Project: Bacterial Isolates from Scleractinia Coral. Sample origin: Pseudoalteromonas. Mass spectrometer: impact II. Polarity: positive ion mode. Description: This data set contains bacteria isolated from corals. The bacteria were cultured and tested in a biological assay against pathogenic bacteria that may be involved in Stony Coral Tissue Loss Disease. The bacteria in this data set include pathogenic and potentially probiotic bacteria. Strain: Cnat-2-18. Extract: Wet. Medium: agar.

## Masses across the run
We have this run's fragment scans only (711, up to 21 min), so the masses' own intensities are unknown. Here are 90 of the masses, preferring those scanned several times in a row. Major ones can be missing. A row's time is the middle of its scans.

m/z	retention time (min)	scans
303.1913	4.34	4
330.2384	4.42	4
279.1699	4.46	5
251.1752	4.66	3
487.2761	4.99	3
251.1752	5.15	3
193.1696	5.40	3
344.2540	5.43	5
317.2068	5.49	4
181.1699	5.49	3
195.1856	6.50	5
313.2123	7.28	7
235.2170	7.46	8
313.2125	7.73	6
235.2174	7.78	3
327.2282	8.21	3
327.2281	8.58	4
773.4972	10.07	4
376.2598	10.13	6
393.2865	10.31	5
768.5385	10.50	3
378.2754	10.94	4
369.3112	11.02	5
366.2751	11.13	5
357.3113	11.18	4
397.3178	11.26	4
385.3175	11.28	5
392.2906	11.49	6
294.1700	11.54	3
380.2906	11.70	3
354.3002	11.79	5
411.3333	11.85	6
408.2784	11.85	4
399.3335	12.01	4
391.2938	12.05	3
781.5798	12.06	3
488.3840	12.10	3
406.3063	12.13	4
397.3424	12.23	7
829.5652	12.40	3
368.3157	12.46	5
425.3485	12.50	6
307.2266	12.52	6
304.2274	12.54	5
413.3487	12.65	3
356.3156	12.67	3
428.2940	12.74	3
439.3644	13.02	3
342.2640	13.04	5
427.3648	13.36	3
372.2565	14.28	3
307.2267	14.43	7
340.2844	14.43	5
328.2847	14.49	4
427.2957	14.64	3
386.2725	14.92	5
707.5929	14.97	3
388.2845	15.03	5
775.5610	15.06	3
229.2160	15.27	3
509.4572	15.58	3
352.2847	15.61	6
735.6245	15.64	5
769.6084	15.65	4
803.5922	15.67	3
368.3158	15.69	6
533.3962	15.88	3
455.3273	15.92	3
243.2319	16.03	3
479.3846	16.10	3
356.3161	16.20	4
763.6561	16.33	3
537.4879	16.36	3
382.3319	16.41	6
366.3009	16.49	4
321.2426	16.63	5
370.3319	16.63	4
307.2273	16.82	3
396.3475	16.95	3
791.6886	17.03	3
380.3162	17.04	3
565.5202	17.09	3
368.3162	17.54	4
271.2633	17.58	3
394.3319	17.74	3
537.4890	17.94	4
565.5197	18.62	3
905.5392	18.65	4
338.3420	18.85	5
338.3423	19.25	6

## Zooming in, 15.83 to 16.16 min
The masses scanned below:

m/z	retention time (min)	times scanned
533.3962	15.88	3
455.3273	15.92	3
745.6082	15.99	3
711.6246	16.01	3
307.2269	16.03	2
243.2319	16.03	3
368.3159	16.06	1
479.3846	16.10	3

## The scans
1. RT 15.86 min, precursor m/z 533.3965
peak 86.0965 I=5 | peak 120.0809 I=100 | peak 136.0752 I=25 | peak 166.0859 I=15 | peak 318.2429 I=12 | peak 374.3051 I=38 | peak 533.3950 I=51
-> Small ions: 120.0809 C8H10N+. Possible markers: 120.0809 (phenylalanine immonium). Formula candidates: C31H53N2O5+ 0.15. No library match.

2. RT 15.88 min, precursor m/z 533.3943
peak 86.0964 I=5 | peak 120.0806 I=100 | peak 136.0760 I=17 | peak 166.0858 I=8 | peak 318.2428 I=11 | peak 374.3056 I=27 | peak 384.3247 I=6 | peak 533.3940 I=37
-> Formula candidates: C31H53N2O5+ 0.79. Under C31H53N2O5+: assigned ions: 384.3247 C26H42NO+, 374.3056 C24H40NO2+, 318.2428 C20H32NO2+, 166.0858 C9H12NO2+, 136.0760 C8H10NO+, 120.0806 C8H10N+, 86.0964 C5H12N+. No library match.

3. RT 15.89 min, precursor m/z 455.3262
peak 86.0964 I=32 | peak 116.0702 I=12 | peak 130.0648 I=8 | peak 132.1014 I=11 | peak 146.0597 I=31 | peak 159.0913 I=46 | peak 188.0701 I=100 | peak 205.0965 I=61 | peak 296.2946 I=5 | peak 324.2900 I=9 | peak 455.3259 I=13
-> Likely formula C28H42N2O3 ([M+H]+, ion C28H43N2O3+).
Peak formulas, by exact mass: 455.3259 precursor; 324.2900 C20H38NO2+; 296.2946 C19H38NO+; 205.0965 C11H13N2O2+; 188.0701 C11H10NO2+; 159.0913 C10H11N2+; 146.0597 C9H8NO+; 132.1014 C6H14NO2+; 130.0648 C9H8N+; 116.0702 C5H10NO2+; 86.0964 C5H12N+

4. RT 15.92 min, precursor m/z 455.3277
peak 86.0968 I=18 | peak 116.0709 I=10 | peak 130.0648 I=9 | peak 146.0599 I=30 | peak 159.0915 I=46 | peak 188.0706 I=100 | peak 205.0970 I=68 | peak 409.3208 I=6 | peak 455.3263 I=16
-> Likely formula C28H42N2O3 ([M+H]+, ion C28H43N2O3+).
Peak formulas, by exact mass: 455.3263 precursor; 409.3208 C27H41N2O+ (loss of CH2O2); 205.0970 C11H13N2O2+; 188.0706 C11H10NO2+; 159.0915 C10H11N2+; 146.0599 C9H8NO+; 130.0648 C9H8N+; 116.0709 C5H10NO2+; 86.0968 C5H12N+

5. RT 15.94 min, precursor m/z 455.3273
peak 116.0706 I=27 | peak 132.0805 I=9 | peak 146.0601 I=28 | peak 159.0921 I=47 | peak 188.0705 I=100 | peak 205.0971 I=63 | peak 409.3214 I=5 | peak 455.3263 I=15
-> Likely formula C28H42N2O3 ([M+H]+, ion C28H43N2O3+).
Peak formulas, by exact mass: 455.3263 precursor; 409.3214 C27H41N2O+ (loss of CH2O2); 205.0971 C11H13N2O2+; 188.0705 C11H10NO2+; 159.0921 C10H11N2+; 146.0601 C9H8NO+; 132.0805 C9H10N+; 116.0706 C5H10NO2+

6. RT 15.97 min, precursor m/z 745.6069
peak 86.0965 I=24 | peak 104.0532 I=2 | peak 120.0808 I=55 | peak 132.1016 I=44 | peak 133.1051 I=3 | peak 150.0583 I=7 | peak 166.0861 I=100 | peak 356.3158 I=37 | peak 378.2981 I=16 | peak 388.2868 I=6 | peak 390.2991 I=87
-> Small ions: 132.1016 C6H14NO2+, 120.0808 C8H10N+, 86.0965 C5H12N+. Possible markers: 120.0808 (phenylalanine immonium), 86.0965 (leucine or isoleucine immonium). Formula: undetermined. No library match.

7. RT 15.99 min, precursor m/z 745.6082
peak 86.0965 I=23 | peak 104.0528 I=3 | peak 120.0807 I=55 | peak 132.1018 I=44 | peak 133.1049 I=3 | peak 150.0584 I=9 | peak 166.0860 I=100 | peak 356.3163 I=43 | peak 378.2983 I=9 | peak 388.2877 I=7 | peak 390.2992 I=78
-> Small ions: 132.1018 C6H14NO2+, 120.0807 C8H10N+, 86.0965 C5H12N+. Possible markers: 120.0807 (phenylalanine immonium), 86.0965 (leucine or isoleucine immonium). Formula candidates: C45H81N2O6+ 0.25. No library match.

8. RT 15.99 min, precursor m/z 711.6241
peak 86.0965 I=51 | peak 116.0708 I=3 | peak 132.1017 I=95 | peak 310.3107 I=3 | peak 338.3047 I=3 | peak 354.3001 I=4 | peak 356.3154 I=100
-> Ion formula C42H83N2O6+; adduct and structure open. Class: Carboxylic acids and derivatives.
Peak formulas, by exact mass: 356.3154 C21H42NO3+; 132.1017 C6H14NO2+; 86.0965 C5H12N+

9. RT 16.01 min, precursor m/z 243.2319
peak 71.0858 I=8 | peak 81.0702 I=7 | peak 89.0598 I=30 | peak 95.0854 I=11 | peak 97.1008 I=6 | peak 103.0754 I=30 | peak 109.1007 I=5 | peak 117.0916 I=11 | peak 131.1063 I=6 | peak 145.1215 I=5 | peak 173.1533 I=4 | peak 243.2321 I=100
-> Likely Pentadecanoic acid, CCCCCCCCCCCCCCC(=O)O or a close isomer (C15H30O2, [M+H]+). Class: Fatty Acyls.
Candidates for C15H30O2 [M+H]+, with the chance of each: Pentadecanoic acid, CCCCCCCCCCCCCCC(=O)O 0.39; Methyl tetradecanoate, CCCCCCCCCCCCCC(=O)OC 0.07; not listed 0.54
Peak formulas, by exact mass: 243.2321 precursor; 173.1533 C10H21O2+ (loss of C5H10); 145.1215 C8H17O2+ (loss of C7H14); 131.1063 C7H15O2+; 117.0916 C6H13O2+; 109.1007 C8H13+; 103.0754 C5H11O2+; 97.1008 C7H13+; 95.0854 C7H11+; 81.0702 C6H9+; 71.0858 C5H11+

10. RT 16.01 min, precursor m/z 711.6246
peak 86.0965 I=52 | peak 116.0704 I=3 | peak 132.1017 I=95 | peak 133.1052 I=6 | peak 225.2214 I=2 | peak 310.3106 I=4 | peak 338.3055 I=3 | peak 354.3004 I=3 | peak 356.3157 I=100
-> Ion formula C42H83N2O6+; adduct and structure open. Class: Carboxylic acids and derivatives.
Peak formulas, by exact mass: 356.3157 C21H42NO3+; 132.1017 C6H14NO2+; 86.0965 C5H12N+

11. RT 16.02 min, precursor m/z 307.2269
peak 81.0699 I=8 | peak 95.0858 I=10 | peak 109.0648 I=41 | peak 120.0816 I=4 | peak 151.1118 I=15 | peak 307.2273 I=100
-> Precursor ion composition C19H31O3+; no structure assigned.
Peak formulas, by exact mass: 307.2273 precursor; 151.1118 C10H15O+; 109.0648 C7H9O+; 95.0858 C7H11+; 81.0699 C6H9+

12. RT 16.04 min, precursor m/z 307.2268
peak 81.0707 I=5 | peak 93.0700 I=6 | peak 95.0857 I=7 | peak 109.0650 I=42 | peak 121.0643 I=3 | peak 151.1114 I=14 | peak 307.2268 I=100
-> Ion formula C19H31O3+; adduct and structure open.
Peak formulas, by exact mass: 307.2268 precursor; 151.1114 C10H15O+; 121.0643 C8H9O+; 109.0650 C7H9O+; 95.0857 C7H11+; 93.0700 C7H9+; 81.0707 C6H9+

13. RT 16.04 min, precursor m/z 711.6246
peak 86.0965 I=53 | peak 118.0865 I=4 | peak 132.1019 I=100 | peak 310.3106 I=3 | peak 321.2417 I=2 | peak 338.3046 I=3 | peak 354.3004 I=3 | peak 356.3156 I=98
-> Ion formula C42H83N2O6+; adduct and structure open. Class: Carboxylic acids and derivatives.
Peak formulas, by exact mass: 356.3156 C21H42NO3+; 132.1019 C6H14NO2+; 118.0865 C5H12NO2+; 86.0965 C5H12N+

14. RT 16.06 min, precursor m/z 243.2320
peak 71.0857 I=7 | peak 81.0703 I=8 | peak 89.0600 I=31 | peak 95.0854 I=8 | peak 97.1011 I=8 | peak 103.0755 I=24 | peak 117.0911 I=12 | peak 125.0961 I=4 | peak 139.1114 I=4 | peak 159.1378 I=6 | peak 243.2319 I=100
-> Likely Pentadecanoic acid, CCCCCCCCCCCCCCC(=O)O or a close isomer (C15H30O2, [M+H]+).
Candidates for C15H30O2 [M+H]+, with the chance of each: Pentadecanoic acid, CCCCCCCCCCCCCCC(=O)O 0.38; Methyl tetradecanoate, CCCCCCCCCCCCCC(=O)OC 0.07; not listed 0.55
Peak formulas, by exact mass: 243.2319 precursor; 159.1378 C9H19O2+ (loss of C6H12); 125.0961 C8H13O+; 117.0911 C6H13O2+; 103.0755 C5H11O2+; 97.1011 C7H13+; 95.0854 C7H11+; 81.0703 C6H9+; 71.0857 C5H11+

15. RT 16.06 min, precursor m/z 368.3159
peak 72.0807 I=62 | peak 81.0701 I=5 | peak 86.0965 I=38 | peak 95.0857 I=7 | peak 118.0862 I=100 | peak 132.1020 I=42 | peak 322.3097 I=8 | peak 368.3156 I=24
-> A weak lead: FA 16:1 amide of leucine, C22H41NO3, [M+H]+.
Peak formulas, by exact mass: 368.3156 precursor; 322.3097 C21H40NO+ (loss of CH2O2); 132.1020 C6H14NO2+; 118.0862 C5H12NO2+; 95.0857 C7H11+; 86.0965 C5H12N+; 81.0701 C6H9+; 72.0807 C4H10N+

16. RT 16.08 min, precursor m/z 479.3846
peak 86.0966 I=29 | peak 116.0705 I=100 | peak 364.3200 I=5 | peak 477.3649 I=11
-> Likely formula C28H50N2O4 ([M+H]+, ion C28H51N2O4+).
Peak formulas, by exact mass: 364.3200 C23H42NO2+; 116.0705 C5H10NO2+; 86.0966 C5H12N+

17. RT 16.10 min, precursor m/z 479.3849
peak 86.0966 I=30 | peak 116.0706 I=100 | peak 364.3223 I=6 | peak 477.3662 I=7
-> Likely formula C28H50N2O4 ([M+H]+, ion C28H51N2O4+). Class: Carboxylic acids and derivatives.
Peak formulas, by exact mass: 364.3223 C23H42NO2+; 116.0706 C5H10NO2+; 86.0966 C5H12N+

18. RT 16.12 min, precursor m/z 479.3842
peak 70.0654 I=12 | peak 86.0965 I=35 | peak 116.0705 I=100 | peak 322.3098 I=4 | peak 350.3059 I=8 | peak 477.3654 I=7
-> Likely formula C28H50N2O4 ([M+H]+, ion C28H51N2O4+). Class: Carboxylic acids and derivatives.
Peak formulas, by exact mass: 350.3059 C22H40NO2+; 322.3098 C21H40NO+; 116.0705 C5H10NO2+; 86.0965 C5H12N+; 70.0654 C4H8N+

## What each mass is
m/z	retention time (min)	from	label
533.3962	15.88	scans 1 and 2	no label
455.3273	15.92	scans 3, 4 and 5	probably C28H42N2O3 [M+H]+
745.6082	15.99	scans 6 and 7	no label
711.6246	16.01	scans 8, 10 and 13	C42H83N2O6+
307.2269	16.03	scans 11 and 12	C19H31O3+
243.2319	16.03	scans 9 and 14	likely Pentadecanoic acid or an isomer, C15H30O2 [M+H]+
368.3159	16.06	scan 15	tentatively FA 16:1 amide of leucine, C22H41NO3 [M+H]+
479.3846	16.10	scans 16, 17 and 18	probably C28H50N2O4 [M+H]+